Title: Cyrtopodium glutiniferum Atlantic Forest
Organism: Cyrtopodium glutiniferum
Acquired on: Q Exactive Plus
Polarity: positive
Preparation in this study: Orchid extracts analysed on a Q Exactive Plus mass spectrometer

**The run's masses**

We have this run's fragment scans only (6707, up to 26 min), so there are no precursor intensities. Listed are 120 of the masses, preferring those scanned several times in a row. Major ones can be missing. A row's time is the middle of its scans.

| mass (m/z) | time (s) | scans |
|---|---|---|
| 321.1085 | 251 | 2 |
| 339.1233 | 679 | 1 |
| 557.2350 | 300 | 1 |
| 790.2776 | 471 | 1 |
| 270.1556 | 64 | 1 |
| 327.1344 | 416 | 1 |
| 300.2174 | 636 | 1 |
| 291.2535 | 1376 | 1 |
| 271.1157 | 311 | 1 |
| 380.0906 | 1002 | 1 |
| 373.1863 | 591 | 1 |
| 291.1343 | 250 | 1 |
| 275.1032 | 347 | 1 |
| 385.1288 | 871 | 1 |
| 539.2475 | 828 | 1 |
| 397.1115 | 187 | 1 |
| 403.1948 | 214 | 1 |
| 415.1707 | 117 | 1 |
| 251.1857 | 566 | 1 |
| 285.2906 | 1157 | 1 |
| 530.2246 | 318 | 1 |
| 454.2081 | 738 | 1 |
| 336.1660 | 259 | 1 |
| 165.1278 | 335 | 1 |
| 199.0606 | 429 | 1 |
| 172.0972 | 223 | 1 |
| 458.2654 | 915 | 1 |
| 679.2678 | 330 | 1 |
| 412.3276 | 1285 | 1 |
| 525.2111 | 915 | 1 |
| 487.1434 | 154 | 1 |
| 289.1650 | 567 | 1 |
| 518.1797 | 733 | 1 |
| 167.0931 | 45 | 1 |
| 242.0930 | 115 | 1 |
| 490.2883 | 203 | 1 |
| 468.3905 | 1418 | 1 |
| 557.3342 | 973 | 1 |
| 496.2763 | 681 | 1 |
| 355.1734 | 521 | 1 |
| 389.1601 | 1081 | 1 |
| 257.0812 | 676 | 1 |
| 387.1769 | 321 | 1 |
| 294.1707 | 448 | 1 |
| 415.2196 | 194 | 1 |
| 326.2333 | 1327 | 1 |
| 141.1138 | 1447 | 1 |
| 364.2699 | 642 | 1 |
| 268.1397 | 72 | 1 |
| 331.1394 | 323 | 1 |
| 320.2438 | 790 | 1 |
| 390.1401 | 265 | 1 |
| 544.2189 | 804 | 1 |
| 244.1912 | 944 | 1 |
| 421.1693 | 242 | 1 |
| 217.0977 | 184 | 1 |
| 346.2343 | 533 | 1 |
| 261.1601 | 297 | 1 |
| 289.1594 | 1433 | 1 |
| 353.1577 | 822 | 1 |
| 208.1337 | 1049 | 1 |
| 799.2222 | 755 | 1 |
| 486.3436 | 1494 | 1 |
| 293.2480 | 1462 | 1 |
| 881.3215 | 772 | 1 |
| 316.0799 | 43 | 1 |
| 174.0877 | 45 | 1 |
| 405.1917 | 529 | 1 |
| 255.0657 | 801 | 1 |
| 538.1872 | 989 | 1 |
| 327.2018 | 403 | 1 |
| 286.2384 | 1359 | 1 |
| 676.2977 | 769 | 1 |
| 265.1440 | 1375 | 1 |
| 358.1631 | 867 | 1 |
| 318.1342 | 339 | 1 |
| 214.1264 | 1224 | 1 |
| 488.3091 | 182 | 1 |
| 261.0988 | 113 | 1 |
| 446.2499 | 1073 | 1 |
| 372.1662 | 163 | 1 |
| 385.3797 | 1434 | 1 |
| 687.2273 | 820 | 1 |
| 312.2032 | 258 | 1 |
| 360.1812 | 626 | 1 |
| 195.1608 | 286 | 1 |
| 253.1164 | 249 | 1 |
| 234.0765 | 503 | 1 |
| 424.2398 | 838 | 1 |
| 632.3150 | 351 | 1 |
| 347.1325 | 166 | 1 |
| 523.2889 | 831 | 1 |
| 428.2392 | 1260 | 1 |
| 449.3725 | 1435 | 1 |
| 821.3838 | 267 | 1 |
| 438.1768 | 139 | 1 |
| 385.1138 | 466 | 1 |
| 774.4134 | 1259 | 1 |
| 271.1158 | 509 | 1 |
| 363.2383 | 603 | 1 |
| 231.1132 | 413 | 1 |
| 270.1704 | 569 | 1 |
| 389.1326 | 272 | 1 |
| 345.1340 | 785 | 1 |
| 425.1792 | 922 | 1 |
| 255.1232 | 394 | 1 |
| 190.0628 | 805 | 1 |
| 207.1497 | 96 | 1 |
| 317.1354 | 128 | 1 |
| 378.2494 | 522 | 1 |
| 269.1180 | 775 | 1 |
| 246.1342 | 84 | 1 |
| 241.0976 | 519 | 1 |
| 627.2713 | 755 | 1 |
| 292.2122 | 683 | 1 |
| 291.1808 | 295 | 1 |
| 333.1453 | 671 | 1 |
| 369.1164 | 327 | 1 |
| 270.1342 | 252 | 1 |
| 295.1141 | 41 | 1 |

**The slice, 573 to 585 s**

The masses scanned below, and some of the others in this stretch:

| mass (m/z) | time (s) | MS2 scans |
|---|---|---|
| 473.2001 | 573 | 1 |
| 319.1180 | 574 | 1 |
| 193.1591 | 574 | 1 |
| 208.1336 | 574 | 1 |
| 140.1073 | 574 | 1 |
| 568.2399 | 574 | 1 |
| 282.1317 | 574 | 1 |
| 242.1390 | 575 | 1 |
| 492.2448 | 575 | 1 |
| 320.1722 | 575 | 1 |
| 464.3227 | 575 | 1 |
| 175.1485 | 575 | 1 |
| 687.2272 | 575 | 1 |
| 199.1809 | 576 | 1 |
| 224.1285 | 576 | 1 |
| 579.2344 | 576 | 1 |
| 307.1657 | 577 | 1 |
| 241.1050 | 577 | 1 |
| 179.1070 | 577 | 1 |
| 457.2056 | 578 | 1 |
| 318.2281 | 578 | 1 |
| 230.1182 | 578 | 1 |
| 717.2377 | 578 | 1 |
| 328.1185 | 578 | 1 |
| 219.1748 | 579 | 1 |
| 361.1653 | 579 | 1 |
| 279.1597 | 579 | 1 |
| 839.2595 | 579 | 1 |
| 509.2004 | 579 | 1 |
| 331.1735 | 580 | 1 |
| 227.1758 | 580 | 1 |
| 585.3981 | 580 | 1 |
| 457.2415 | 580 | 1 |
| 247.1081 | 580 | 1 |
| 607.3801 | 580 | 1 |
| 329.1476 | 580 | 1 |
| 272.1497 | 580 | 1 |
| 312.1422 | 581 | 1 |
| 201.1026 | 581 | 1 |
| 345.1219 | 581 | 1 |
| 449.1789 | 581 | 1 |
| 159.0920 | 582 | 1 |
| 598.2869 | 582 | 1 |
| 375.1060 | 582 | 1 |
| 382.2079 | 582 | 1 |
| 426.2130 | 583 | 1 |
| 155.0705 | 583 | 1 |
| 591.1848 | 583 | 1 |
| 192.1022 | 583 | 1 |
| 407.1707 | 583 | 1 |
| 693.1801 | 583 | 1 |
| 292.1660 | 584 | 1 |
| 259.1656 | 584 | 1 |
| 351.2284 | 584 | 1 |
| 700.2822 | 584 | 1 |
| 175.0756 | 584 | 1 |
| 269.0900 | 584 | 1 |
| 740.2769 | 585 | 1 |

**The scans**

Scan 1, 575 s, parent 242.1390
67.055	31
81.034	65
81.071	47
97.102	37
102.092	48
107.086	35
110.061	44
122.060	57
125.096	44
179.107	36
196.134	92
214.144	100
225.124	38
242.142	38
The ion is C12H20NO4+.
Peak formulas, by exact mass: m/z 67.055 C5H7+; m/z 81.034 C5H5O+; m/z 81.071 C6H9+; m/z 97.102 C7H13+; m/z 102.092 C5H12NO+; m/z 107.086 C8H11+; m/z 110.061 C6H8NO+; m/z 122.060 C7H8NO+; m/z 125.096 C8H13O+; m/z 179.107 C11H15O2+ (loss of CH5NO2); m/z 196.134 C11H18NO2+ (loss of CH2O2); m/z 214.144 C11H20NO3+ (loss of CO); m/z 242.142 C12H20NO4+ precursor

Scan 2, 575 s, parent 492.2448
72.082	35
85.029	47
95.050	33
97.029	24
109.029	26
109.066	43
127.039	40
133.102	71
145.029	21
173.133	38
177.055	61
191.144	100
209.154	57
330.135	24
The ion is C22H38NO11+.
Peak formulas, by exact mass: m/z 85.029 C4H5O2+; m/z 95.050 C6H7O+; m/z 97.029 C5H5O2+; m/z 109.029 C6H5O2+; m/z 109.066 C7H9O+; m/z 127.039 C6H7O3+; m/z 133.102 C10H13+; m/z 145.029 C9H5O2+; m/z 173.133 C13H17+; m/z 177.055 C10H9O3+; m/z 191.144 C13H19O+; m/z 209.154 C13H21O2+

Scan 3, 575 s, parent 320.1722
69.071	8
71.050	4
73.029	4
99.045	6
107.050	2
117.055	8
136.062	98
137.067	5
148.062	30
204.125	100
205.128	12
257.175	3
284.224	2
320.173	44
C15H22N5O3+; most likely C15H21N5O3 as [M+H]+. No structure assigned.
Peak formulas, by exact mass: m/z 69.071 C5H9+; m/z 73.029 C3H5O2+; m/z 99.045 C5H7O2+; m/z 117.055 C5H9O3+; m/z 136.062 C5H6N5+; m/z 148.062 C6H6N5+; m/z 204.125 C10H14N5+; m/z 320.173 C15H22N5O3+ precursor

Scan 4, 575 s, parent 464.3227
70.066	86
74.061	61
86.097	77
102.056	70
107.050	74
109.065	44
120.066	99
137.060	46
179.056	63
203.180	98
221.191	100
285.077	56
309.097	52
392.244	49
Ranked ion formulas (unconfirmed): C23H46NO8+ 0.63. Under C23H46NO8+: fragments: 221.191 C15H25O+, 203.180 C15H23+, 179.056 C6H11O6+, 137.060 C8H9O2+, 109.065 C7H9O+, 107.050 C7H7O+. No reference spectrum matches.

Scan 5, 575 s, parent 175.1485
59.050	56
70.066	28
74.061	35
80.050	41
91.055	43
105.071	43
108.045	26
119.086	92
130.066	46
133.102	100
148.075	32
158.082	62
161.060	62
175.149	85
Mass differences fit C3H6 to 133.102, C4H8 to 119.086. Fragments with one fitting formula: 133.102 C10H13+, 119.086 C9H11+, 105.071 C8H9+, 91.055 C7H7+. No formula scored well. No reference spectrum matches.

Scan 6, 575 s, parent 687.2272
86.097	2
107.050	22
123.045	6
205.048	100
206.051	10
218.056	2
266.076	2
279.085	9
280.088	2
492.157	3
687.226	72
C32H40NaO15+; most likely C32H40O15 as [M+Na]+. No structure assigned.
Peak formulas, by exact mass: m/z 107.050 C7H7O+; m/z 123.045 C7H7O2+; m/z 205.048 C9H10NaO4+; m/z 279.085 C12H16NaO6+; m/z 687.226 C32H40NaO15+ precursor

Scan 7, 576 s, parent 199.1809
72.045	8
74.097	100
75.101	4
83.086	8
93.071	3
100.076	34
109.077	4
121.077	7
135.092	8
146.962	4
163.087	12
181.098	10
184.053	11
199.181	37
C11H23N2O+; most likely C11H22N2O as [M+H]+. No structure assigned.
Peak formulas, by exact mass: m/z 72.045 C3H6NO+; m/z 74.097 C4H12N+; m/z 83.086 C6H11+; m/z 100.076 C5H10NO+ (loss of C6H13N); m/z 109.077 C6H9N2+; m/z 199.181 C11H23N2O+ precursor
Ranked candidates for C11H22N2O [M+H]+: 0.16 3-cyclohexyl-1,1-diethylurea, CCN(CC)C(=O)NC1CCCCC1; 0.05 3-(cyclopentylmethyl)-1,1-diethylurea, CCN(CC)C(=O)NCC1CCCC1; 0.79 not listed

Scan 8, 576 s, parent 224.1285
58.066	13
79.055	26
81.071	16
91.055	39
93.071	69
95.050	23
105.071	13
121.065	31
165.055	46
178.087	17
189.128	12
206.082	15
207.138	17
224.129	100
The ion is C12H18NO3+.
Peak formulas, by exact mass: m/z 58.066 C3H8N+; m/z 79.055 C6H7+; m/z 81.071 C6H9+; m/z 91.055 C7H7+; m/z 93.071 C7H9+; m/z 95.050 C6H7O+; m/z 105.071 C8H9+; m/z 121.065 C8H9O+; m/z 165.055 C9H9O3+ (loss of C3H9N); m/z 178.087 C10H12NO2+ (loss of C2H6O); m/z 224.129 C12H18NO3+ precursor

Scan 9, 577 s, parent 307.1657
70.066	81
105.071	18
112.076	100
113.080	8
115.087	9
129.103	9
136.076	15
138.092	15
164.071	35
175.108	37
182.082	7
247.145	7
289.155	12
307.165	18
C16H23N2O4+; most likely C16H22N2O4 as [M+H]+. No structure assigned. Class: Carboxylic acids and derivatives.
Peak formulas, by exact mass: m/z 70.066 C4H8N+; m/z 105.071 C8H9+; m/z 112.076 C6H10NO+; m/z 115.087 C5H11N2O+; m/z 129.103 C6H13N2O+; m/z 136.076 C8H10NO+; m/z 138.092 C8H12NO+; m/z 164.071 C9H10NO2+; m/z 175.108 C7H15N2O3+; m/z 182.082 C9H12NO3+; m/z 247.145 C14H19N2O2+ (loss of C2H4O2); m/z 307.165 C16H23N2O4+ precursor
Ranked candidates for C16H22N2O4 [M+H]+: 0.15 CC(=O)NCCCC(NC(=O)CCc1ccccc1)C(=O)O (in silico); 0.85 not listed

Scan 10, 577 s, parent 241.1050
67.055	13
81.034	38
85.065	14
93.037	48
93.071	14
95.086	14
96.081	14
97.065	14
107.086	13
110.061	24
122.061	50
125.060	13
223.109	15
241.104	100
Fragments with one fitting formula: 122.061 C7H8NO+, 110.061 C6H8NO+, 97.065 C6H9O+, 96.081 C6H10N+, 95.086 C7H11+, 85.065 C5H9O+, 67.055 C5H7+. No formula scored well. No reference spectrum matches.

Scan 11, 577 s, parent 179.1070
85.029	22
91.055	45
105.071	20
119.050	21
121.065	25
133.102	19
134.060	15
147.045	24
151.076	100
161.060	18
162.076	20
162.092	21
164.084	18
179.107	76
The ion is C11H15O2+.
Peak formulas, by exact mass: m/z 85.029 C4H5O2+ (loss of C7H10); m/z 91.055 C7H7+ (loss of C4H8O2); m/z 105.071 C8H9+ (loss of C3H6O2); m/z 119.050 C8H7O+ (loss of C3H8O); m/z 121.065 C8H9O+ (loss of C3H6O); m/z 133.102 C10H13+ (loss of CH2O2); m/z 151.076 C9H11O2+ (loss of C2H4); m/z 164.084 C10H12O2+•; m/z 179.107 C11H15O2+ precursor

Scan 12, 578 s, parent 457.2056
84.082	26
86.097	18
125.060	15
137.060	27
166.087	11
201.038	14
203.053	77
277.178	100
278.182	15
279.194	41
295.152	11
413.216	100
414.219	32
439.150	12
Mass differences fit CO2 to 413.216. Fragments with one fitting formula: 125.060 C7H9O2+, 86.097 C5H12N+, 84.082 C5H10N+. No formula scored well. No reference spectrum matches.

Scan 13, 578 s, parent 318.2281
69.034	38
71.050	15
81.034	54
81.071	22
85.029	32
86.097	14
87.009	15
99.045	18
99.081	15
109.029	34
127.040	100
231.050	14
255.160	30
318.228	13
Tentative composition C16H32NO5+.
Peak formulas, by exact mass: m/z 69.034 C4H5O+; m/z 71.050 C4H7O+; m/z 81.034 C5H5O+; m/z 81.071 C6H9+; m/z 85.029 C4H5O2+; m/z 87.009 C3H3O3+; m/z 99.045 C5H7O2+; m/z 99.081 C6H11O+; m/z 109.029 C6H5O2+; m/z 127.040 C6H7O3+; m/z 318.228 C16H32NO5+ precursor

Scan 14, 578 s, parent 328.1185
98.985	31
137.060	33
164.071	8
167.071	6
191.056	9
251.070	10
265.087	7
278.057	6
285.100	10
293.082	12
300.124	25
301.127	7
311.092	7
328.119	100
Tentative composition C18H18NO5+.
Peak formulas, by exact mass: m/z 137.060 C8H9O2+; m/z 164.071 C9H10NO2+; m/z 167.071 C9H11O3+; m/z 265.087 C17H13O3+ (loss of CH5NO2); m/z 293.082 C18H13O4+ (loss of H2O + NH3); m/z 300.124 C17H18NO4+ (loss of CO); m/z 328.119 C18H18NO5+ precursor

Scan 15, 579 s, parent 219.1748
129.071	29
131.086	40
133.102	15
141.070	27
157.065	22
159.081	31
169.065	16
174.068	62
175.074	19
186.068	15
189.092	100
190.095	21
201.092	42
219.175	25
The ion is C15H23O+. Much of the strong signal is not assigned to this ion.

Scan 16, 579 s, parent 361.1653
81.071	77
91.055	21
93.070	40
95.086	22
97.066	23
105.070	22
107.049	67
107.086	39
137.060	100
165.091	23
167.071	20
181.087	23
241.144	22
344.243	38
Fragments with one fitting formula: 107.086 C8H11+, 107.049 C7H7O+, 105.070 C8H9+, 97.066 C6H9O+, 95.086 C7H11+, 93.070 C7H9+, 91.055 C7H7+, 81.071 C6H9+. No formula scored well. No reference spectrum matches.

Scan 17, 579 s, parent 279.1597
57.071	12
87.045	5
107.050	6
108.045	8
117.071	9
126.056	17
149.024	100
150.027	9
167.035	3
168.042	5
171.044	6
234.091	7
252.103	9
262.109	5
C16H23O4+; most likely C16H22O4 as [M+H]+. No structure assigned.
Peak formulas, by exact mass: m/z 57.071 C4H9+; m/z 87.045 C4H7O2+; m/z 107.050 C7H7O+; m/z 117.071 C9H9+; m/z 149.024 C8H5O3+
Ranked candidates for C16H22O4 [M+H]+: 0.29 Dibutyl phthalate, CCCCOC(=O)c1ccccc1C(=O)OCCCC; 0.10 Octyl hydrogen phthalate, CCCCCCCCOC(=O)c1ccccc1C(=O)O; 0.05 Butyl isobutyl phthalate, CCCCOC(=O)c1ccccc1C(=O)OCC(C)C; 0.04 Diisobutyl phthalate, CC(C)COC(=O)c1ccccc1C(=O)OCC(C)C; 0.52 not listed

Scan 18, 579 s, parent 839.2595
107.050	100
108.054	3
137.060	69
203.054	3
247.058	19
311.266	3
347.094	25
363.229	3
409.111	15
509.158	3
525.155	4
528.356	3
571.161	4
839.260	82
C36H48NaO21+; most likely C36H48O21 as [M+Na]+. No structure assigned. A better scan would help confirm this.
Peak formulas, by exact mass: m/z 107.050 C7H7O+; m/z 137.060 C8H9O2+; m/z 247.058 C11H12NaO5+; m/z 839.260 C36H48NaO21+ precursor

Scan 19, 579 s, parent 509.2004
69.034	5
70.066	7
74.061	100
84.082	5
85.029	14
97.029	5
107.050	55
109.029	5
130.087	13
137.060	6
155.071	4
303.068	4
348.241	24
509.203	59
Fragments with one fitting formula: 130.087 C6H12NO2+, 109.029 C6H5O2+, 107.050 C7H7O+, 85.029 C4H5O2+, 84.082 C5H10N+, 74.061 C3H8NO+, 69.034 C4H5O+. No formula scored well. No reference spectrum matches.

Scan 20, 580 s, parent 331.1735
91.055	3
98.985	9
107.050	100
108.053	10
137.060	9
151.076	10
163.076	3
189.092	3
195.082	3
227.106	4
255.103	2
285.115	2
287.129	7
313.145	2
Fragments with one fitting formula: 107.050 C7H7O+. Ranked ion formulas (unconfirmed): C20H27O2S+ 0.23; C14H28NaO7+ 0.11. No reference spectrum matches.

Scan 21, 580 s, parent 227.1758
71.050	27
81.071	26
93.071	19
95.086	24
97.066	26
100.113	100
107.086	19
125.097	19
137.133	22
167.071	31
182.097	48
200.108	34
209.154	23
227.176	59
Tentative composition C12H23N2O2+.
Peak formulas, by exact mass: m/z 71.050 C4H7O+; m/z 81.071 C6H9+; m/z 93.071 C7H9+; m/z 95.086 C7H11+; m/z 97.066 C6H9O+; m/z 100.113 C6H14N+; m/z 107.086 C8H11+; m/z 125.097 C8H13O+; m/z 137.133 C10H17+ (loss of C2H6N2O2); m/z 227.176 C12H23N2O2+ precursor
Ranked candidates for C12H22N2O2 [M+H]+: 0.14 1,8-diazacyclotetradeca-7,14-diene-7,14-diol, OC1=NCCCCCC(O)=NCCCCC1; 0.04 N-[4-(2-formamidopropan-2-yl)-1-methylcyclohexyl]formamide, CC1(NC=O)CCC(C(C)(C)NC=O)CC1; 0.82 not listed

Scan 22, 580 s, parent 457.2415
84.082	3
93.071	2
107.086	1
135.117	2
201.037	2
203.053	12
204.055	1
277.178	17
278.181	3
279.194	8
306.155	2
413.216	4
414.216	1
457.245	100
Mass differences fit C6H12O6 to 277.178. Fragments with one fitting formula: 135.117 C10H15+, 107.086 C8H11+, 93.071 C7H9+, 84.082 C5H10N+. No formula scored well. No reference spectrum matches.

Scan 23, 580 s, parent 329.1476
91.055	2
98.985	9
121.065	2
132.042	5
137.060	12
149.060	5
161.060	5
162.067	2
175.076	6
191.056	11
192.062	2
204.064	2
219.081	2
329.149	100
Elutes with scan 9, and together they fit one molecule, C16H22N2O4, as [M+H]+ there and [M+Na]+ here. The ion is then C16H22N2NaO4+.
Peak formulas, by exact mass: m/z 91.055 C7H7+; m/z 121.065 C8H9O+; m/z 132.042 C6H7NNaO+; m/z 137.060 C8H9O2+; m/z 149.060 C9H9O2+; m/z 161.060 C10H9O2+; m/z 175.076 C11H11O2+; m/z 191.056 C8H10NNaO3+•; m/z 204.064 C9H11NNaO3+; m/z 329.149 C16H22N2NaO4+ precursor

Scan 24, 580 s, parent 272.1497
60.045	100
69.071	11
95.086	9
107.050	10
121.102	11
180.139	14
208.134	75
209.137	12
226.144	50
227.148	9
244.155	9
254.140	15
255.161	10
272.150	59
The ion is C13H22NO5+.
Peak formulas, by exact mass: m/z 60.045 C2H6NO+; m/z 69.071 C5H9+; m/z 95.086 C7H11+; m/z 107.050 C7H7O+; m/z 121.102 C9H13+; m/z 180.139 C11H18NO+ (loss of C2H4O4); m/z 208.134 C12H18NO2+ (loss of CH2O2 + H2O); m/z 226.144 C12H20NO3+ (loss of CH2O2); m/z 244.155 C12H22NO4+ (loss of CO); m/z 254.140 C13H20NO4+ (loss of H2O); m/z 272.150 C13H22NO5+ precursor

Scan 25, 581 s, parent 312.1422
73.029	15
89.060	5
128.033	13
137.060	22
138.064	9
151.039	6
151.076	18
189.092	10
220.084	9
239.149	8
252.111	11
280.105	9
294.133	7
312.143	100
C13H23NNaO6+; most likely C13H23NO6 as [M+Na]+. No structure assigned.
Peak formulas, by exact mass: m/z 73.029 C3H5O2+; m/z 89.060 C4H9O2+; m/z 128.033 C3H7NNaO3+; m/z 137.060 C8H9O2+; m/z 151.039 C8H7O3+; m/z 151.076 C9H11O2+; m/z 189.092 C12H13O2+; m/z 220.084 C8H14NO6+ (loss of C5H9Na); m/z 294.133 C13H21NNaO5+ (loss of H2O); m/z 312.143 C13H23NNaO6+ precursor
Ranked candidates for C13H23NO6 [M+Na]+: 0.18 O=C(O)CCCCCCCCC(=O)NC(CO)C(=O)O (in silico); 0.82 not listed

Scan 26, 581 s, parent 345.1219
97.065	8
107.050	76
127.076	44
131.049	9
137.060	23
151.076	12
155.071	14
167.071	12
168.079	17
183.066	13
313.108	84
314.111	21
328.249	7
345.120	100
Elutes with scan 9, and the two masses fit one molecule, C16H22N2O4, as [M+H]+ there and [M+K]+ here. Going by this scan only: Fragments with one fitting formula: 155.071 C8H11O3+, 131.049 C9H7O+, 127.076 C7H11O2+, 107.050 C7H7O+, 97.065 C6H9O+. No formula scored well. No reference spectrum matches.

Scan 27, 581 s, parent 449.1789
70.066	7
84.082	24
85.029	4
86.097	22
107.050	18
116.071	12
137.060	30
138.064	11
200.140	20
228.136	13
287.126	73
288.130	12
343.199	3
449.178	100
Mass differences fit C6H10O5 to 287.126. Fragments with one fitting formula: 116.071 C5H10NO2+, 107.050 C7H7O+, 86.097 C5H12N+, 84.082 C5H10N+, 70.066 C4H8N+. No formula scored well. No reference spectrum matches.

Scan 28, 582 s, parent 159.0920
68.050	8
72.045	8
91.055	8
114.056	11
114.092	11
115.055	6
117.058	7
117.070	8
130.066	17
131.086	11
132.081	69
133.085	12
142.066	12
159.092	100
C10H11N2+; most likely C10H10N2 as [M+H]+. No structure assigned.
Peak formulas, by exact mass: m/z 68.050 C4H6N+ (loss of C6H5N); m/z 91.055 C7H7+ (loss of C3H4N2); m/z 115.055 C9H7+ (loss of CH4N2); m/z 117.058 C8H7N+•; m/z 117.070 C9H9+ (loss of CH2N2); m/z 130.066 C9H8N+ (loss of CH3N); m/z 132.081 C9H10N+ (loss of HCN); m/z 142.066 C10H8N+ (loss of NH3); m/z 159.092 C10H11N2+ precursor

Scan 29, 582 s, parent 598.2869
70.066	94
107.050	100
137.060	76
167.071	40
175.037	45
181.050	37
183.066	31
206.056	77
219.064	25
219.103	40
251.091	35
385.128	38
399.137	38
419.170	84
Fragments with one fitting formula: 107.050 C7H7O+, 70.066 C4H8N+. No formula scored well. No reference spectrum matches.

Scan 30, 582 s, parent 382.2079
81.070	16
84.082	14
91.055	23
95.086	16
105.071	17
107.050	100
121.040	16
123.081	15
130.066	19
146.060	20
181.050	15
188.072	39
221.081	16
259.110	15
Fragments with one fitting formula: 130.066 C9H8N+, 107.050 C7H7O+, 105.071 C8H9+, 95.086 C7H11+, 91.055 C7H7+, 84.082 C5H10N+, 81.070 C6H9+. No formula scored well. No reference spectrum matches.

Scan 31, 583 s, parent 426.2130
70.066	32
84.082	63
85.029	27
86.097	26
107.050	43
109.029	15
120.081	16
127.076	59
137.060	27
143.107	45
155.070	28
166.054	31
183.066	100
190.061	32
Tentative composition C21H32NO8+.
Peak formulas, by exact mass: m/z 70.066 C4H8N+; m/z 84.082 C5H10N+; m/z 85.029 C4H5O2+; m/z 86.097 C5H12N+; m/z 107.050 C7H7O+; m/z 109.029 C6H5O2+; m/z 120.081 C8H10N+; m/z 127.076 C7H11O2+; m/z 137.060 C8H9O2+; m/z 143.107 C8H15O2+; m/z 155.070 C8H11O3+; m/z 183.066 C9H11O4+

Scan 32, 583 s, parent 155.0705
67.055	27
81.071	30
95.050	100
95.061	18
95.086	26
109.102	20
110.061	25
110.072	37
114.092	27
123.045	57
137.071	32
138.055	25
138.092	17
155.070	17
Mass differences fit CH4O to 123.045, C2H4O2 to 95.050, C2H2O3 to 81.071. Fragments with one fitting formula: 123.045 C7H7O2+, 110.072 C5H8N3+, 110.061 C6H8NO+, 95.086 C7H11+, 95.061 C5H7N2+, 95.050 C6H7O+, 81.071 C6H9+. No formula scored well. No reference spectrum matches.

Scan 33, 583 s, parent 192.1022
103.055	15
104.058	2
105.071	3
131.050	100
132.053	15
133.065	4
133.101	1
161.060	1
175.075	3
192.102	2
The ion is C11H14NO2+.
Peak formulas, by exact mass: m/z 103.055 C8H7+ (loss of C3H7NO2); m/z 131.050 C9H7O+ (loss of C2H7NO); m/z 192.102 C11H14NO2+ precursor

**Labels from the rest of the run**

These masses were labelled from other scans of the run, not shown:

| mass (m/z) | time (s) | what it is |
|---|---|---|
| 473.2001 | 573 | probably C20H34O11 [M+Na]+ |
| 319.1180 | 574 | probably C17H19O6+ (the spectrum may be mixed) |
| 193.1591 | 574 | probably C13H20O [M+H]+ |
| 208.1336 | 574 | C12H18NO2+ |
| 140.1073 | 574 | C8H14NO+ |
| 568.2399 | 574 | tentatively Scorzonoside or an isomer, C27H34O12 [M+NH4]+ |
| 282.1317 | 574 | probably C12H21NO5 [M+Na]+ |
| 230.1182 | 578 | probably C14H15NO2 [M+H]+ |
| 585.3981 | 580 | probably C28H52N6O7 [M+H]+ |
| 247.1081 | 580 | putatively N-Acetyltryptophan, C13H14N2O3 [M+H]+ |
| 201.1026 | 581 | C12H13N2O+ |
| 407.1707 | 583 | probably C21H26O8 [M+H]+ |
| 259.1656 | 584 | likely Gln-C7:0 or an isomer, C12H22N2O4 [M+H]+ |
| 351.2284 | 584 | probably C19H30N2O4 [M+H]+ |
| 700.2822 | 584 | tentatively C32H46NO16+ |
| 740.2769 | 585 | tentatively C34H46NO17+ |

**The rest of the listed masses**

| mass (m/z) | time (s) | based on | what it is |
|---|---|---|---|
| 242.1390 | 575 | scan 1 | C12H20NO4+ |
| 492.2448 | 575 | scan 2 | C22H38NO11+ |
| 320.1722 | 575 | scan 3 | probably C15H21N5O3 [M+H]+ |
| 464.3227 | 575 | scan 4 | unlabelled |
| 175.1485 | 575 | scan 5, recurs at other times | unlabelled (perhaps background, or a peak's tail) |
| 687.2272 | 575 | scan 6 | probably C32H40O15 [M+Na]+ |
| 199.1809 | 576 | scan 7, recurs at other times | probably C11H22N2O [M+H]+ (perhaps background, or a peak's tail) |
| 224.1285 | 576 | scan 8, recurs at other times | C12H18NO3+ (perhaps background, or a peak's tail) |
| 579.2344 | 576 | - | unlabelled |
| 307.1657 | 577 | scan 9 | probably C16H22N2O4 [M+H]+ |
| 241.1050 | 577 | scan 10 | unlabelled |
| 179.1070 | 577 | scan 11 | C11H15O2+ |
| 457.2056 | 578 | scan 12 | unlabelled |
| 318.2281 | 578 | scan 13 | tentatively C16H32NO5+ |
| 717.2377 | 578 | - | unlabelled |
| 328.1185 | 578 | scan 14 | tentatively C18H18NO5+ |
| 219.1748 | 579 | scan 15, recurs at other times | probably C15H23O+ (the spectrum may be mixed) (perhaps background, or a peak's tail) |
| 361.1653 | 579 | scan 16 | unlabelled |
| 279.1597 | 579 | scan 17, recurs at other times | probably C16H22O4 [M+H]+ (perhaps background, or a peak's tail) |
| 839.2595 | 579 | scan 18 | probably C36H48O21 [M+Na]+ |
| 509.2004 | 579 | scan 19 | unlabelled |
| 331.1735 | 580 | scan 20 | unlabelled |
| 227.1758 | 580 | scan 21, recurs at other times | tentatively C12H23N2O2+ (perhaps background, or a peak's tail) |
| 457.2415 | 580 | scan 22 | unlabelled |
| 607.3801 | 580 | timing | probably [M+Na]+ of the molecule that gives 585.3981 (C28H52N6O7) |
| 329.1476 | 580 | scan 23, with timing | probably [M+Na]+ of the molecule that gives 307.1657 (C16H22N2O4) |
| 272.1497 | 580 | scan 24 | C13H22NO5+ |
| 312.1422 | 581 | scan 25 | probably C13H23NO6 [M+Na]+ |
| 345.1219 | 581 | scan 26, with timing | probably [M+K]+ of the molecule that gives 307.1657 (C16H22N2O4) |
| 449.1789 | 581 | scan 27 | unlabelled |
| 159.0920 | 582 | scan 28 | probably C10H10N2 [M+H]+ |
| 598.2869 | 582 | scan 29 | unlabelled |
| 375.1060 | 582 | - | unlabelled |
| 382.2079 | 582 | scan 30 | unlabelled |
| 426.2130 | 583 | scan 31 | tentatively C21H32NO8+ |
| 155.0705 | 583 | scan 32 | unlabelled |
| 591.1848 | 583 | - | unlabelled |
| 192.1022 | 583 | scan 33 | C11H14NO2+ |
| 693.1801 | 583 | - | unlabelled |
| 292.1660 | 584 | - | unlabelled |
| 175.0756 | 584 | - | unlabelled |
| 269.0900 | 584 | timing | probably [M+Na]+ of the molecule that gives 247.1081 (putatively N-Acetyltryptophan) |

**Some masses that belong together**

- At 577 s, 3 masses probably come from one molecule, C16H22N2O4: 307.1657 [M+H]+, 329.1476 [M+Na]+ and 345.1219 [M+K]+.
- At 580 s, 2 masses probably come from one molecule, C28H52N6O7: 585.3981 [M+H]+ and 607.3801 [M+Na]+.
- At 580 s, 2 masses probably come from one molecule, putatively N-Acetyltryptophan (C13H14N2O3): 247.1081 [M+H]+ and 269.0900 [M+Na]+.